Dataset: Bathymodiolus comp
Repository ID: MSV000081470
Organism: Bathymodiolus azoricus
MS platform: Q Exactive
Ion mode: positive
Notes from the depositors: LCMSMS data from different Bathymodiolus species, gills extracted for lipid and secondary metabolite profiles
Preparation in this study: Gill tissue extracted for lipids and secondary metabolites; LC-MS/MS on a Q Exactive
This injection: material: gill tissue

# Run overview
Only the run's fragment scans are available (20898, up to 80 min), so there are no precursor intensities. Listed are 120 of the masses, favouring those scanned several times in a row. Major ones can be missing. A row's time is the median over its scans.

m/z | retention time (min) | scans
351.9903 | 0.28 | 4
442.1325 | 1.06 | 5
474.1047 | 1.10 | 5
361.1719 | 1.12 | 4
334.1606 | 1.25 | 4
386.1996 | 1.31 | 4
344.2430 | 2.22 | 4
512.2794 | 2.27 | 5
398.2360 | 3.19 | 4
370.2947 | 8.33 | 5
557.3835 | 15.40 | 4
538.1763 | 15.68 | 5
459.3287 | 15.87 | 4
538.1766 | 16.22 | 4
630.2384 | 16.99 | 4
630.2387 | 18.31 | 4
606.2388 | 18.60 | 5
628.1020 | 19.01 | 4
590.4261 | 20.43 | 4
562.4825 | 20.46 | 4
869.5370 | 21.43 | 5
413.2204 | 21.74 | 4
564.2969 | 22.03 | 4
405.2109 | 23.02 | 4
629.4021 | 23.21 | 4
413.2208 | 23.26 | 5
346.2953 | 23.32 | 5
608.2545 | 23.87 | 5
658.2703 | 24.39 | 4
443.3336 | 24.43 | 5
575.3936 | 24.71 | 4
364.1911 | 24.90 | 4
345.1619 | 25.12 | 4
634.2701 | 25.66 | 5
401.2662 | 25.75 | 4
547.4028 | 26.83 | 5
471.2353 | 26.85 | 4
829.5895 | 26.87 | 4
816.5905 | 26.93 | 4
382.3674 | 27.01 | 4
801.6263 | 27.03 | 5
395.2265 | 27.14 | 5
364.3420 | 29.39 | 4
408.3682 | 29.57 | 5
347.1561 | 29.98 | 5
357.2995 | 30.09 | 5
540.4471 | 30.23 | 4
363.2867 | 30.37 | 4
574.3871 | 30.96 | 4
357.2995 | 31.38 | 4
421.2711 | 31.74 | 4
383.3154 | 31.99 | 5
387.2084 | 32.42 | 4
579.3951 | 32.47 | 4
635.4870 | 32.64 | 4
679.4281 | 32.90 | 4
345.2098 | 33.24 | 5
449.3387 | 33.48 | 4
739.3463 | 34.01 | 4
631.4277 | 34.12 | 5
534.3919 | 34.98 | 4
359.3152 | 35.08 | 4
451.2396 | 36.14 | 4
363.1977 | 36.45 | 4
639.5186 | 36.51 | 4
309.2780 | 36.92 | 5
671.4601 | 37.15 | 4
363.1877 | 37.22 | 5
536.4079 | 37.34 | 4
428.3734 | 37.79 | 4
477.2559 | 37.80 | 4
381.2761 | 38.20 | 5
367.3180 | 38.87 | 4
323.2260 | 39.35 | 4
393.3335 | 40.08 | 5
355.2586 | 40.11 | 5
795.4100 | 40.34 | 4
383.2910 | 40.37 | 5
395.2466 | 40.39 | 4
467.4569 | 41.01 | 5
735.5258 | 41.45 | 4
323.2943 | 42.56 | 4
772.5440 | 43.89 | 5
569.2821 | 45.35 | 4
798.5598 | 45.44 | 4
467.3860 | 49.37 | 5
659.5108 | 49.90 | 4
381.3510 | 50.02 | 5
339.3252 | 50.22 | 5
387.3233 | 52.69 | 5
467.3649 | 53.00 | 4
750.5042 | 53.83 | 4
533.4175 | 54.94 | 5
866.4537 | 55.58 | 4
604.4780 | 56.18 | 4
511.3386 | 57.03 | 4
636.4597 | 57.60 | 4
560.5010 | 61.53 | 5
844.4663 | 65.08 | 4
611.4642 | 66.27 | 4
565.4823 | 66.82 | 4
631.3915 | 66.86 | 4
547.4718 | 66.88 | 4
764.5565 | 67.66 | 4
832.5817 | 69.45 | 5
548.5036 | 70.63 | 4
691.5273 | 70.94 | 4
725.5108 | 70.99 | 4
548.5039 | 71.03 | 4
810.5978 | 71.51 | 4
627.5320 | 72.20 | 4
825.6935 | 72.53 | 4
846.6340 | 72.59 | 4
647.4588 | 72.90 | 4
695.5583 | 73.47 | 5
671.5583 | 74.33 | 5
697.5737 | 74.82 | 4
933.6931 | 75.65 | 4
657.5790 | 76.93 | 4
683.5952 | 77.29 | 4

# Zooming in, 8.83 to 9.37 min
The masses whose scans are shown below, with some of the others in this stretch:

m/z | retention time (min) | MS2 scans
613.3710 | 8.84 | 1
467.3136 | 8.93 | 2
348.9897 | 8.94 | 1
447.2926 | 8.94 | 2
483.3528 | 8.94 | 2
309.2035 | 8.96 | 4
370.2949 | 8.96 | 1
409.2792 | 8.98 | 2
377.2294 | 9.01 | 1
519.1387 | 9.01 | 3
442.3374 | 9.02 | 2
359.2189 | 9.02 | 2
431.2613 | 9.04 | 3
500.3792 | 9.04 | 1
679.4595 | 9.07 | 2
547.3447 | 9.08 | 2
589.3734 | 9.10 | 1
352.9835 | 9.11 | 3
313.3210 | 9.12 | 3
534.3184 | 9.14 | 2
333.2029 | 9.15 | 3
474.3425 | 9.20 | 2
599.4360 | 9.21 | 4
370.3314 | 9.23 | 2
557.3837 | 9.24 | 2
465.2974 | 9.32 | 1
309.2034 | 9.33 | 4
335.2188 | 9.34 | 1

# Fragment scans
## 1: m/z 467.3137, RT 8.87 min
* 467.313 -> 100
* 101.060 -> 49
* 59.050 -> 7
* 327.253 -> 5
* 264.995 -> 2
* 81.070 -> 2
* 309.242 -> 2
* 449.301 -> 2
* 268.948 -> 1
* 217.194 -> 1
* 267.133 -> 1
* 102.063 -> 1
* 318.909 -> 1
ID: Low-mass fragments fit 101.060 C5H9O2+, 59.050 C3H7O+.

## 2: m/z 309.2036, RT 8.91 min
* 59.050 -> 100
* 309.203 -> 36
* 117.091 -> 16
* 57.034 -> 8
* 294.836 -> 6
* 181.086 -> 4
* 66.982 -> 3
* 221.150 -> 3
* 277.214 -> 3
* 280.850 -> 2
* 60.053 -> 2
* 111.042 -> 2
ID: [M+Na]+ of C16H30O4; best candidate, uncertain: 2,2,4-Trimethyl-1,3-pentadienol diisobutyrate, CC(C)C(=O)OCC(C)(C)C(OC(=O)C(C)C)C(C)C. (p = 0.51).
Structure candidates for C16H30O4 [M+Na]+, most likely first: 0.51 2,2,4-Trimethyl-1,3-pentadienol diisobutyrate, CC(C)C(=O)OCC(C)(C)C(OC(=O)C(C)C)C(C)C; 0.49 other
Assigned peaks: 309.203 precursor; 117.091 C6H13O2+; 59.050 C3H7O+; 57.034 C3H5O+

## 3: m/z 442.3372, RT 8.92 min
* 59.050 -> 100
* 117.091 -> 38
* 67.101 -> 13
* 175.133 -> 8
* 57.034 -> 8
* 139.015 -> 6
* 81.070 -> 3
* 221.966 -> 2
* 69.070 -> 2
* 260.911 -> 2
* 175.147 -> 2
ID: [M+NH4]+ of C21H44O8, probably PPG (7), CC(O)COC(C)COC(C)COC(C)COC(C)COC(C)COC(C)CO. (p = 0.83). Class: Organooxygen compounds.
Structure candidates for C21H44O8 [M+NH4]+, most likely first: 0.83 PPG (7), CC(O)COC(C)COC(C)COC(C)COC(C)COC(C)COC(C)CO; 0.03 CC(O)COCC(C)OCC(C)OCC(C)OCC(C)OCC(C)OCC(C)O; 0.14 other
Assigned peaks: 175.133 C9H19O3+; 117.091 C6H13O2+; 59.050 C3H7O+; 57.034 C3H5O+

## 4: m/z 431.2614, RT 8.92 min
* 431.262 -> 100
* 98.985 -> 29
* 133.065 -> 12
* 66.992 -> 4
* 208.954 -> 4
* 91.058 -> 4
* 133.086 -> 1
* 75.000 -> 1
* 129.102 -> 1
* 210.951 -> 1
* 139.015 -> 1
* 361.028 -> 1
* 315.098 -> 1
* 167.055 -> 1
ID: Ion formula probably C20H40NaO8+. Another ion of the same compound would help confirm this. (p = 0.84).
Assigned peaks: 431.262 precursor; 133.086 C6H13O3+; 133.065 C9H9O+

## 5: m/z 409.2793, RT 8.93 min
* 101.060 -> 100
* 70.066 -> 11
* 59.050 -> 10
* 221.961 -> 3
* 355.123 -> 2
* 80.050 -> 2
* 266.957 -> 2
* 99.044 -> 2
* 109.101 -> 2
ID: Low-mass fragments fit 101.060 C5H9O2+, 70.066 C4H8N+, 59.050 C3H7O+.

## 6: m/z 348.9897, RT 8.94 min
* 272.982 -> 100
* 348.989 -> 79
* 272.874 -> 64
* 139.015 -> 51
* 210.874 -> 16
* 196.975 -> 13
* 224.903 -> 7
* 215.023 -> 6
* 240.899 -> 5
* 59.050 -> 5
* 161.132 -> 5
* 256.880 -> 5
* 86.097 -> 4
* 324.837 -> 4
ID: [M+Na]+ of C9H18Cl3O4P; probably Tris(1-chloro-2-propyl)phosphate, CC(CCl)OP(=O)(OC(C)CCl)OC(C)CCl or a near isomer.

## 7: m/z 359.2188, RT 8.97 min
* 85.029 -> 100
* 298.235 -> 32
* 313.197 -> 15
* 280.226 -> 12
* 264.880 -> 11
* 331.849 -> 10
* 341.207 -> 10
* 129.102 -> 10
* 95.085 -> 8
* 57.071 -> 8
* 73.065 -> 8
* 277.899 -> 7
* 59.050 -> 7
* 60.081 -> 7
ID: Ion C20H32NaO4+, likely [M+Na]+ of C20H32O4; structure open. (p = 0.72).
Assigned peaks: 95.085 C7H11+; 85.029 C4H5O2+; 73.065 C4H9O+; 59.050 C3H7O+; 57.071 C4H9+

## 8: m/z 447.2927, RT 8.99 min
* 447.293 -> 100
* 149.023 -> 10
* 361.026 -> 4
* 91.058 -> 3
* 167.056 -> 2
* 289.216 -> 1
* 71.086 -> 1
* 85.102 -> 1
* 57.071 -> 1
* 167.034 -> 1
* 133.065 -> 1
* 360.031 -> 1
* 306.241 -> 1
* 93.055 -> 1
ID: The ion is C21H44NaO8+. Another ion of the same compound would help confirm this.

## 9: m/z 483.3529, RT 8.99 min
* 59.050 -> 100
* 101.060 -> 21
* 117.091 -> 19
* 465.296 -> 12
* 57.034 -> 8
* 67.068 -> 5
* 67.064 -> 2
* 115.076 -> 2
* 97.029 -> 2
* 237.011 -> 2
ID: [M+H]+ of C24H50O9; best candidate, uncertain: PPG (8), CC(O)COC(C)COC(C)COC(C)COC(C)COC(C)COC(C)COC(C)CO. (p = 0.58).
Structure candidates for C24H50O9 [M+H]+, most likely first: 0.58 PPG (8), CC(O)COC(C)COC(C)COC(C)COC(C)COC(C)COC(C)COC(C)CO; 0.42 other
Assigned peaks: 117.091 C6H13O2+; 101.060 C5H9O2+; 59.050 C3H7O+; 57.034 C3H5O+

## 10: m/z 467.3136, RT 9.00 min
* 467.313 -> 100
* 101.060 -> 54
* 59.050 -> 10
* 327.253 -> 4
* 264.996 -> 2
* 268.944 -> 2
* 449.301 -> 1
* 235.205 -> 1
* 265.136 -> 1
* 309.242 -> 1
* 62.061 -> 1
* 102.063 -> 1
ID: Low-mass fragments fit 101.060 C5H9O2+, 59.050 C3H7O+.

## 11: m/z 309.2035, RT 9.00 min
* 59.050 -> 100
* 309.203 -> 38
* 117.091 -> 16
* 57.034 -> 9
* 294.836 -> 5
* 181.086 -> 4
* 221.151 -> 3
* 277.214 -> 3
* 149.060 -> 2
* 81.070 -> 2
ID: [M+Na]+ of C16H30O4; best candidate, uncertain: 2,2,4-Trimethyl-1,3-pentadienol diisobutyrate, CC(C)C(=O)OCC(C)(C)C(OC(=O)C(C)C)C(C)C. (p = 0.51).
Structure candidates for C16H30O4 [M+Na]+, most likely first: 0.51 2,2,4-Trimethyl-1,3-pentadienol diisobutyrate, CC(C)C(=O)OCC(C)(C)C(OC(=O)C(C)C)C(C)C; 0.49 other
Assigned peaks: 309.203 precursor; 117.091 C6H13O2+; 59.050 C3H7O+; 57.034 C3H5O+

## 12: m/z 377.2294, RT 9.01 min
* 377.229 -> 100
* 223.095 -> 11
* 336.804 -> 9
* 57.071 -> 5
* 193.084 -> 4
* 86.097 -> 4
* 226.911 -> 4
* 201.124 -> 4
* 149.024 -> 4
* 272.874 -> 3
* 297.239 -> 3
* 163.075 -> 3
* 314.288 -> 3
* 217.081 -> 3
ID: Low-mass fragments fit 86.097 C5H12N+, 57.071 C4H9+.

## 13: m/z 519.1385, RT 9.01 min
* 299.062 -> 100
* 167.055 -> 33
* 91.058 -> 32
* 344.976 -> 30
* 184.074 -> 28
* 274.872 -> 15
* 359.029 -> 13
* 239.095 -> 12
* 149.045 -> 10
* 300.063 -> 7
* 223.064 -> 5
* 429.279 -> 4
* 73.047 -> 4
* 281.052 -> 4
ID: Reads as siloxane background ion. (p = 0.95)

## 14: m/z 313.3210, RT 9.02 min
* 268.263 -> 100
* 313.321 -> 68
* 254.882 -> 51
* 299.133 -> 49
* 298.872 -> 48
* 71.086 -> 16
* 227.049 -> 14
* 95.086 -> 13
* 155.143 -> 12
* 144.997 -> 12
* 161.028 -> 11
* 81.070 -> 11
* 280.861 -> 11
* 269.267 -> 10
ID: Ion C19H41N2O+, likely [M+H]+ of C19H40N2O; structure open.

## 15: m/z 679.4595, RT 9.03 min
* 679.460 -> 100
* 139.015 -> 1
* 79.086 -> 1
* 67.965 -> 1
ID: The ion is C33H68NaO12+. Another ion of the same compound would help confirm this.

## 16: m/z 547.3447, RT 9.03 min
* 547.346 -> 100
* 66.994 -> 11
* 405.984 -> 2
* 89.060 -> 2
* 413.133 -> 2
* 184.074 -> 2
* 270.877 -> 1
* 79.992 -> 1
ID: The ion is C26H52NaO10+. Another ion of the same compound would help confirm this.

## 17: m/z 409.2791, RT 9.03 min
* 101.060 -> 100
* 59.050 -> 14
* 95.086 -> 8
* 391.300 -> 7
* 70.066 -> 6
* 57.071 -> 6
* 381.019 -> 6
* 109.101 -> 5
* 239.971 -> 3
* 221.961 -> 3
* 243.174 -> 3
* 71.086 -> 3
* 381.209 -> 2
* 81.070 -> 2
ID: The ion is C20H41O8+. A better scan would help confirm this. (p = 0.91).
Structure candidates for C20H40O8 [M+H]+, most likely first: 0.09 CC(=O)OCC(C)OCC(C)OCC(C)OCC(C)OCC(C)OCC(C)O (in silico); 0.06 CC(=O)OC(C)COC(C)COC(C)COC(C)COC(C)COC(C)CO (in silico); 0.85 other
Assigned peaks: 109.101 C8H13+; 101.060 C5H9O2+; 95.086 C7H11+; 59.050 C3H7O+; 57.071 C4H9+

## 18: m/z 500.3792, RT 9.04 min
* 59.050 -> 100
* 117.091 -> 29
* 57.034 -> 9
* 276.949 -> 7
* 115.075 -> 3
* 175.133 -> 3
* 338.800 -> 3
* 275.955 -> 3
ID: [M+NH4]+ of C24H50O9, probably PPG (8), CC(O)COC(C)COC(C)COC(C)COC(C)COC(C)COC(C)COC(C)CO. (p = 0.71). Class: Organooxygen compounds.
Structure candidates for C24H50O9 [M+NH4]+, most likely first: 0.71 PPG (8), CC(O)COC(C)COC(C)COC(C)COC(C)COC(C)COC(C)COC(C)CO; 0.06 CC(O)COC(C)COC(C)COC(C)COCC(C)OCC(C)OCC(C)OCC(C)O; 0.23 other
Assigned peaks: 117.091 C6H13O2+; 59.050 C3H7O+; 57.034 C3H5O+

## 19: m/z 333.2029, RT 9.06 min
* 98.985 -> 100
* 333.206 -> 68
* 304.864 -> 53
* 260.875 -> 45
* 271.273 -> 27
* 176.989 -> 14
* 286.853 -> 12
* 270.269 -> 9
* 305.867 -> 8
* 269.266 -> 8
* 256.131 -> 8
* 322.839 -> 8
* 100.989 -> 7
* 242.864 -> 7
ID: Ion formula probably C18H30NaO4+. The call may need more than this one scan.

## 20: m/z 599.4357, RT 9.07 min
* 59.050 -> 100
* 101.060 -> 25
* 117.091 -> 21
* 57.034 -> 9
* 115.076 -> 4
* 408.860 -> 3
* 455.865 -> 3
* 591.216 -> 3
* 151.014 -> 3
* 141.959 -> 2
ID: [M+H]+ of C30H62O11; a weak lead is CC(O)COC(C)COC(C)COC(C)COC(C)COCC(C)OCC(C)OCC(C)OCC(C)OCC(C)O or something close to it. (p = 0.52).
Assigned peaks: 117.091 C6H13O2+; 101.060 C5H9O2+; 59.050 C3H7O+; 57.034 C3H5O+

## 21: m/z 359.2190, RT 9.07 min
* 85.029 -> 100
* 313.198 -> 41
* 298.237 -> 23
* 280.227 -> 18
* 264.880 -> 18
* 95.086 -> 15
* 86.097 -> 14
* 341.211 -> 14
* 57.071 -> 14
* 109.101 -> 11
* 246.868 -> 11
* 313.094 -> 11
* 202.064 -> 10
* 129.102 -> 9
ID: Low-mass fragments fit 109.101 C8H13+, 95.086 C7H11+, 86.097 C5H12N+, 85.029 C4H5O2+, 57.071 C4H9+.

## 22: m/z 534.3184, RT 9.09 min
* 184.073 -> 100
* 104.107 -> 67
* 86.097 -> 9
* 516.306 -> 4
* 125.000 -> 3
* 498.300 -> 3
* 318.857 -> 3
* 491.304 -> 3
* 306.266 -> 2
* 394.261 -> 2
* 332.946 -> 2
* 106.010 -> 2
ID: Probably PC 18:2, C26H48NO8P, as [M+H]+. (p = 0.88).
Assigned peaks: 184.073 C5H15NO4P+; 104.107 C5H14NO+; 86.097 C5H12N+

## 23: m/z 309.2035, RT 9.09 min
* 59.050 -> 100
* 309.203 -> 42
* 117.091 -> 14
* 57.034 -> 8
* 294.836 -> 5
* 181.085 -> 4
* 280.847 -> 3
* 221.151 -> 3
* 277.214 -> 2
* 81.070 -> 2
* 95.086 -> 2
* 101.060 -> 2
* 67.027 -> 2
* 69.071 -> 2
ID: [M+Na]+ of C16H30O4; best candidate, uncertain: 2,2,4-Trimethyl-1,3-pentadienol diisobutyrate, CC(C)C(=O)OCC(C)(C)C(OC(=O)C(C)C)C(C)C. (p = 0.51).
Structure candidates for C16H30O4 [M+Na]+, most likely first: 0.51 2,2,4-Trimethyl-1,3-pentadienol diisobutyrate, CC(C)C(=O)OCC(C)(C)C(OC(=O)C(C)C)C(C)C; 0.49 other
Assigned peaks: 309.203 precursor; 117.091 C6H13O2+; 59.050 C3H7O+; 57.034 C3H5O+

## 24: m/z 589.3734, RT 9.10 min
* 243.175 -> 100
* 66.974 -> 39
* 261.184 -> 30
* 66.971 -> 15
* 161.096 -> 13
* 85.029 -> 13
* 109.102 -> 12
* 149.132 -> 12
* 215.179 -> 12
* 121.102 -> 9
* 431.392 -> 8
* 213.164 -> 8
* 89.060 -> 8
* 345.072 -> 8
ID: Ion formula probably C34H53O8+. (p = 0.81).
Assigned peaks: 243.175 C17H23O+; 213.164 C16H21+; 161.096 C11H13O+; 121.102 C9H13+; 109.102 C8H13+; 85.029 C4H5O2+

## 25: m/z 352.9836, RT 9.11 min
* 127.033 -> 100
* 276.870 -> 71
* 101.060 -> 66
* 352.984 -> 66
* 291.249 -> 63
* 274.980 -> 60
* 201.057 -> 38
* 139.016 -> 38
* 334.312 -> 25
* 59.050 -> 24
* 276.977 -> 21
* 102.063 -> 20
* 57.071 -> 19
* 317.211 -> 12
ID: Low-mass fragments fit 101.060 C5H9O2+, 59.050 C3H7O+, 57.071 C4H9+.

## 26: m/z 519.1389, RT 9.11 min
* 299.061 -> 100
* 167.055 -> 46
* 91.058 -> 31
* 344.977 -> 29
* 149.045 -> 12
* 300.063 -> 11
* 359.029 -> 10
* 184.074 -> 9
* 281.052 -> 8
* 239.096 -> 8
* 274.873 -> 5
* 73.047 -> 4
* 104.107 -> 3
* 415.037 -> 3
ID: Reads as siloxane background ion. (p = 0.95)

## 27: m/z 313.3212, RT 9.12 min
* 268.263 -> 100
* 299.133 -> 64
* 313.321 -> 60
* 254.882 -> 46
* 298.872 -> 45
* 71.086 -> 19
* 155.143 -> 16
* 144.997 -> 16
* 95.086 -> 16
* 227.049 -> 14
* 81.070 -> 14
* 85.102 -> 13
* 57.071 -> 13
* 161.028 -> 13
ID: Ion C19H41N2O+, likely [M+H]+ of C19H40N2O; structure open.

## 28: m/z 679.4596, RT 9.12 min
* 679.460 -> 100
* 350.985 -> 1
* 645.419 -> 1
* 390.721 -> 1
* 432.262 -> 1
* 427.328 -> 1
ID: The ion is C33H68NaO12+. Another ion of the same compound would help confirm this.

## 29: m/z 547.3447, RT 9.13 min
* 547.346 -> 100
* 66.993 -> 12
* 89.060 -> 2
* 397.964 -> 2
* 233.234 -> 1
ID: Ion formula probably C26H52NaO10+. Another ion of the same compound would help confirm this.

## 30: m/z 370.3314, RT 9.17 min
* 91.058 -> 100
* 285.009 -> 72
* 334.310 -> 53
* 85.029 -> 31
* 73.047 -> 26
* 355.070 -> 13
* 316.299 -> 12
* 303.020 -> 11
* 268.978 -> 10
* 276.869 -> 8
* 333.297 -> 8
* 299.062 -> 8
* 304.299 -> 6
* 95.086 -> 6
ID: Ion formula probably C22H44NO3+. Much of the strong signal is not assigned to this ion.

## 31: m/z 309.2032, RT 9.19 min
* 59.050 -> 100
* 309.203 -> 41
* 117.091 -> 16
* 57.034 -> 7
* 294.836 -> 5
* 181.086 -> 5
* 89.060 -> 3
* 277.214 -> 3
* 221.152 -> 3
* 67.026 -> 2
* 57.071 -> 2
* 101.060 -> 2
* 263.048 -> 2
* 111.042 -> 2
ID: [M+Na]+ of C16H30O4; best candidate, uncertain: 2,2,4-Trimethyl-1,3-pentadienol diisobutyrate, CC(C)C(=O)OCC(C)(C)C(OC(=O)C(C)C)C(C)C. (p = 0.52).
Structure candidates for C16H30O4 [M+Na]+, most likely first: 0.52 2,2,4-Trimethyl-1,3-pentadienol diisobutyrate, CC(C)C(=O)OCC(C)(C)C(OC(=O)C(C)C)C(C)C; 0.48 other
Assigned peaks: 309.203 precursor; 117.091 C6H13O2+; 59.050 C3H7O+; 57.034 C3H5O+

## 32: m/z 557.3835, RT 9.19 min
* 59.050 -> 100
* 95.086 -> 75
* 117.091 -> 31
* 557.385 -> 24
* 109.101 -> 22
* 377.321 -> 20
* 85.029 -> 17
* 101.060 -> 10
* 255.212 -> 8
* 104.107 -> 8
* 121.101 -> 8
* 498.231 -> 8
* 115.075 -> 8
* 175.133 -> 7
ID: Ion formula probably C34H53O6+. (p = 0.65).
Assigned peaks: 557.385 precursor; 377.321 C28H41+; 255.212 C19H27+; 175.133 C9H19O3+; 121.101 C9H13+; 117.091 C6H13O2+; 115.075 C6H11O2+; 109.101 C8H13+; 101.060 C5H9O2+; 95.086 C7H11+; 85.029 C4H5O2+; 59.050 C3H7O+

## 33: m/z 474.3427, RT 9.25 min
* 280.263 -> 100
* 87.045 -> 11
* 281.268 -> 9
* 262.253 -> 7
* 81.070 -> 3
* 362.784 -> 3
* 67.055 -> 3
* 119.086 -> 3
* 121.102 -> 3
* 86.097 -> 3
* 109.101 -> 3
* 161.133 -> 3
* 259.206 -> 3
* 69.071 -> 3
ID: Ranked ion formulas (unconfirmed): C25H48NO7+, score 0.64. Under C25H48NO7+: peaks explained: 280.263 C18H34NO+, 262.253 C18H32N+, 87.045 C4H7O2+.

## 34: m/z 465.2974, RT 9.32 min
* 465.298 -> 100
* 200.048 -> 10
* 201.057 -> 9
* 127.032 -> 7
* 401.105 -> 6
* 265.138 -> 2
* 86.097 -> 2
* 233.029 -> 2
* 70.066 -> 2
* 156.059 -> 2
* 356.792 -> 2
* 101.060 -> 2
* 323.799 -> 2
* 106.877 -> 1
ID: Low-mass fragments fit 101.060 C5H9O2+, 86.097 C5H12N+, 70.066 C4H8N+.

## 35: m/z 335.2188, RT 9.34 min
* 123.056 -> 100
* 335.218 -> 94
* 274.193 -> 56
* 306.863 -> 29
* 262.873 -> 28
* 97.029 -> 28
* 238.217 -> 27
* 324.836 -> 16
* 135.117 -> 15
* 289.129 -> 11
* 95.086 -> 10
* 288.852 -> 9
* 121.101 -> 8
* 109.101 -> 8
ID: Ranked ion formulas (unconfirmed): C16H27N6O2+, score 0.54. The first would be C16H26N6O2 as [M+H]+. Under C16H27N6O2+: fragments: 135.117 C10H15+, 123.056 C6H7N2O+, 121.101 C9H13+, 109.101 C8H13+, 97.029 C5H5O2+, 95.086 C7H11+.

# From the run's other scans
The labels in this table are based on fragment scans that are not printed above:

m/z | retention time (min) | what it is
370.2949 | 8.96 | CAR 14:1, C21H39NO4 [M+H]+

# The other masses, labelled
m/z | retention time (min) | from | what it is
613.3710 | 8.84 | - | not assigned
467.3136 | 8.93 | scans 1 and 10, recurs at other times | not assigned (perhaps background, or a peak's tail)
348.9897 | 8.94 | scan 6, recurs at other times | likely Tris(1-chloro-2-propyl)phosphate or an isomer, C9H18Cl3O4P [M+Na]+, usually a lab contaminant (perhaps background, or a peak's tail)
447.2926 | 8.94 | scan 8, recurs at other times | probably C21H44NaO8+ (perhaps background, or a peak's tail)
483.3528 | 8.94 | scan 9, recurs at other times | tentatively PPG (8), C24H50O9 [M+H]+, usually a lab contaminant (perhaps background, or a peak's tail)
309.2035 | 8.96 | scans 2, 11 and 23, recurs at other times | tentatively 2,2,4-Trimethyl-1,3-pentadienol diisobutyrate, C16H30O4 [M+Na]+, usually a lab contaminant (perhaps background, or a peak's tail)
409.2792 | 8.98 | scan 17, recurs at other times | probably C20H41O8+ (perhaps background, or a peak's tail)
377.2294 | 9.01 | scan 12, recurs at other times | not assigned (perhaps background, or a peak's tail)
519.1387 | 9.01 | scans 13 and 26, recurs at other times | probably a siloxane background ion (perhaps background, or a peak's tail)
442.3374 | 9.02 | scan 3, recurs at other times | likely PPG (7), C21H44O8 [M+NH4]+, usually a lab contaminant (perhaps background, or a peak's tail)
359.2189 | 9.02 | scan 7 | probably C20H32O4 [M+Na]+
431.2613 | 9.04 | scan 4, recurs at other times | tentatively C20H40NaO8+ (perhaps background, or a peak's tail)
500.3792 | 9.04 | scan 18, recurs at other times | likely PPG (8), C24H50O9 [M+NH4]+, usually a lab contaminant (perhaps background, or a peak's tail)
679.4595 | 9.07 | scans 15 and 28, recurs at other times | probably C33H68NaO12+ (perhaps background, or a peak's tail)
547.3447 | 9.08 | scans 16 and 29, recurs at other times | probably C26H52NaO10+ (perhaps background, or a peak's tail)
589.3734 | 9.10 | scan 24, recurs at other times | tentatively C34H53O8+ (perhaps background, or a peak's tail)
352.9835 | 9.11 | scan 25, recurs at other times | not assigned (perhaps background, or a peak's tail)
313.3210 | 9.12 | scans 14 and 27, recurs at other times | probably C19H40N2O [M+H]+ (perhaps background, or a peak's tail)
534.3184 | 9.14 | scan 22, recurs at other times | likely PC 18:2, C26H48NO8P [M+H]+ (perhaps background, or a peak's tail)
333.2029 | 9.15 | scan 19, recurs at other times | tentatively C18H30NaO4+ (perhaps background, or a peak's tail)
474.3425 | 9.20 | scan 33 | not assigned
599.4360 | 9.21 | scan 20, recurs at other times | tentatively CC(O)COC(C)COC(C)COC(C)COC(C)COCC(C)OCC(C)OCC(C)OCC(C)OCC(C)O or an isomer, C30H62O11 [M+H]+, usually a lab contaminant (perhaps background, or a peak's tail)
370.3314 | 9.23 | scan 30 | tentatively C22H44NO3+ (the spectrum may be mixed)
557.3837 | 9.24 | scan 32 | tentatively C34H53O6+
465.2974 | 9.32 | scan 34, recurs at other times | not assigned (perhaps background, or a peak's tail)
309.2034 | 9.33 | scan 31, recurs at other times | tentatively 2,2,4-Trimethyl-1,3-pentadienol diisobutyrate, C16H30O4 [M+Na]+, usually a lab contaminant (perhaps background, or a peak's tail)
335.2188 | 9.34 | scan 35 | not assigned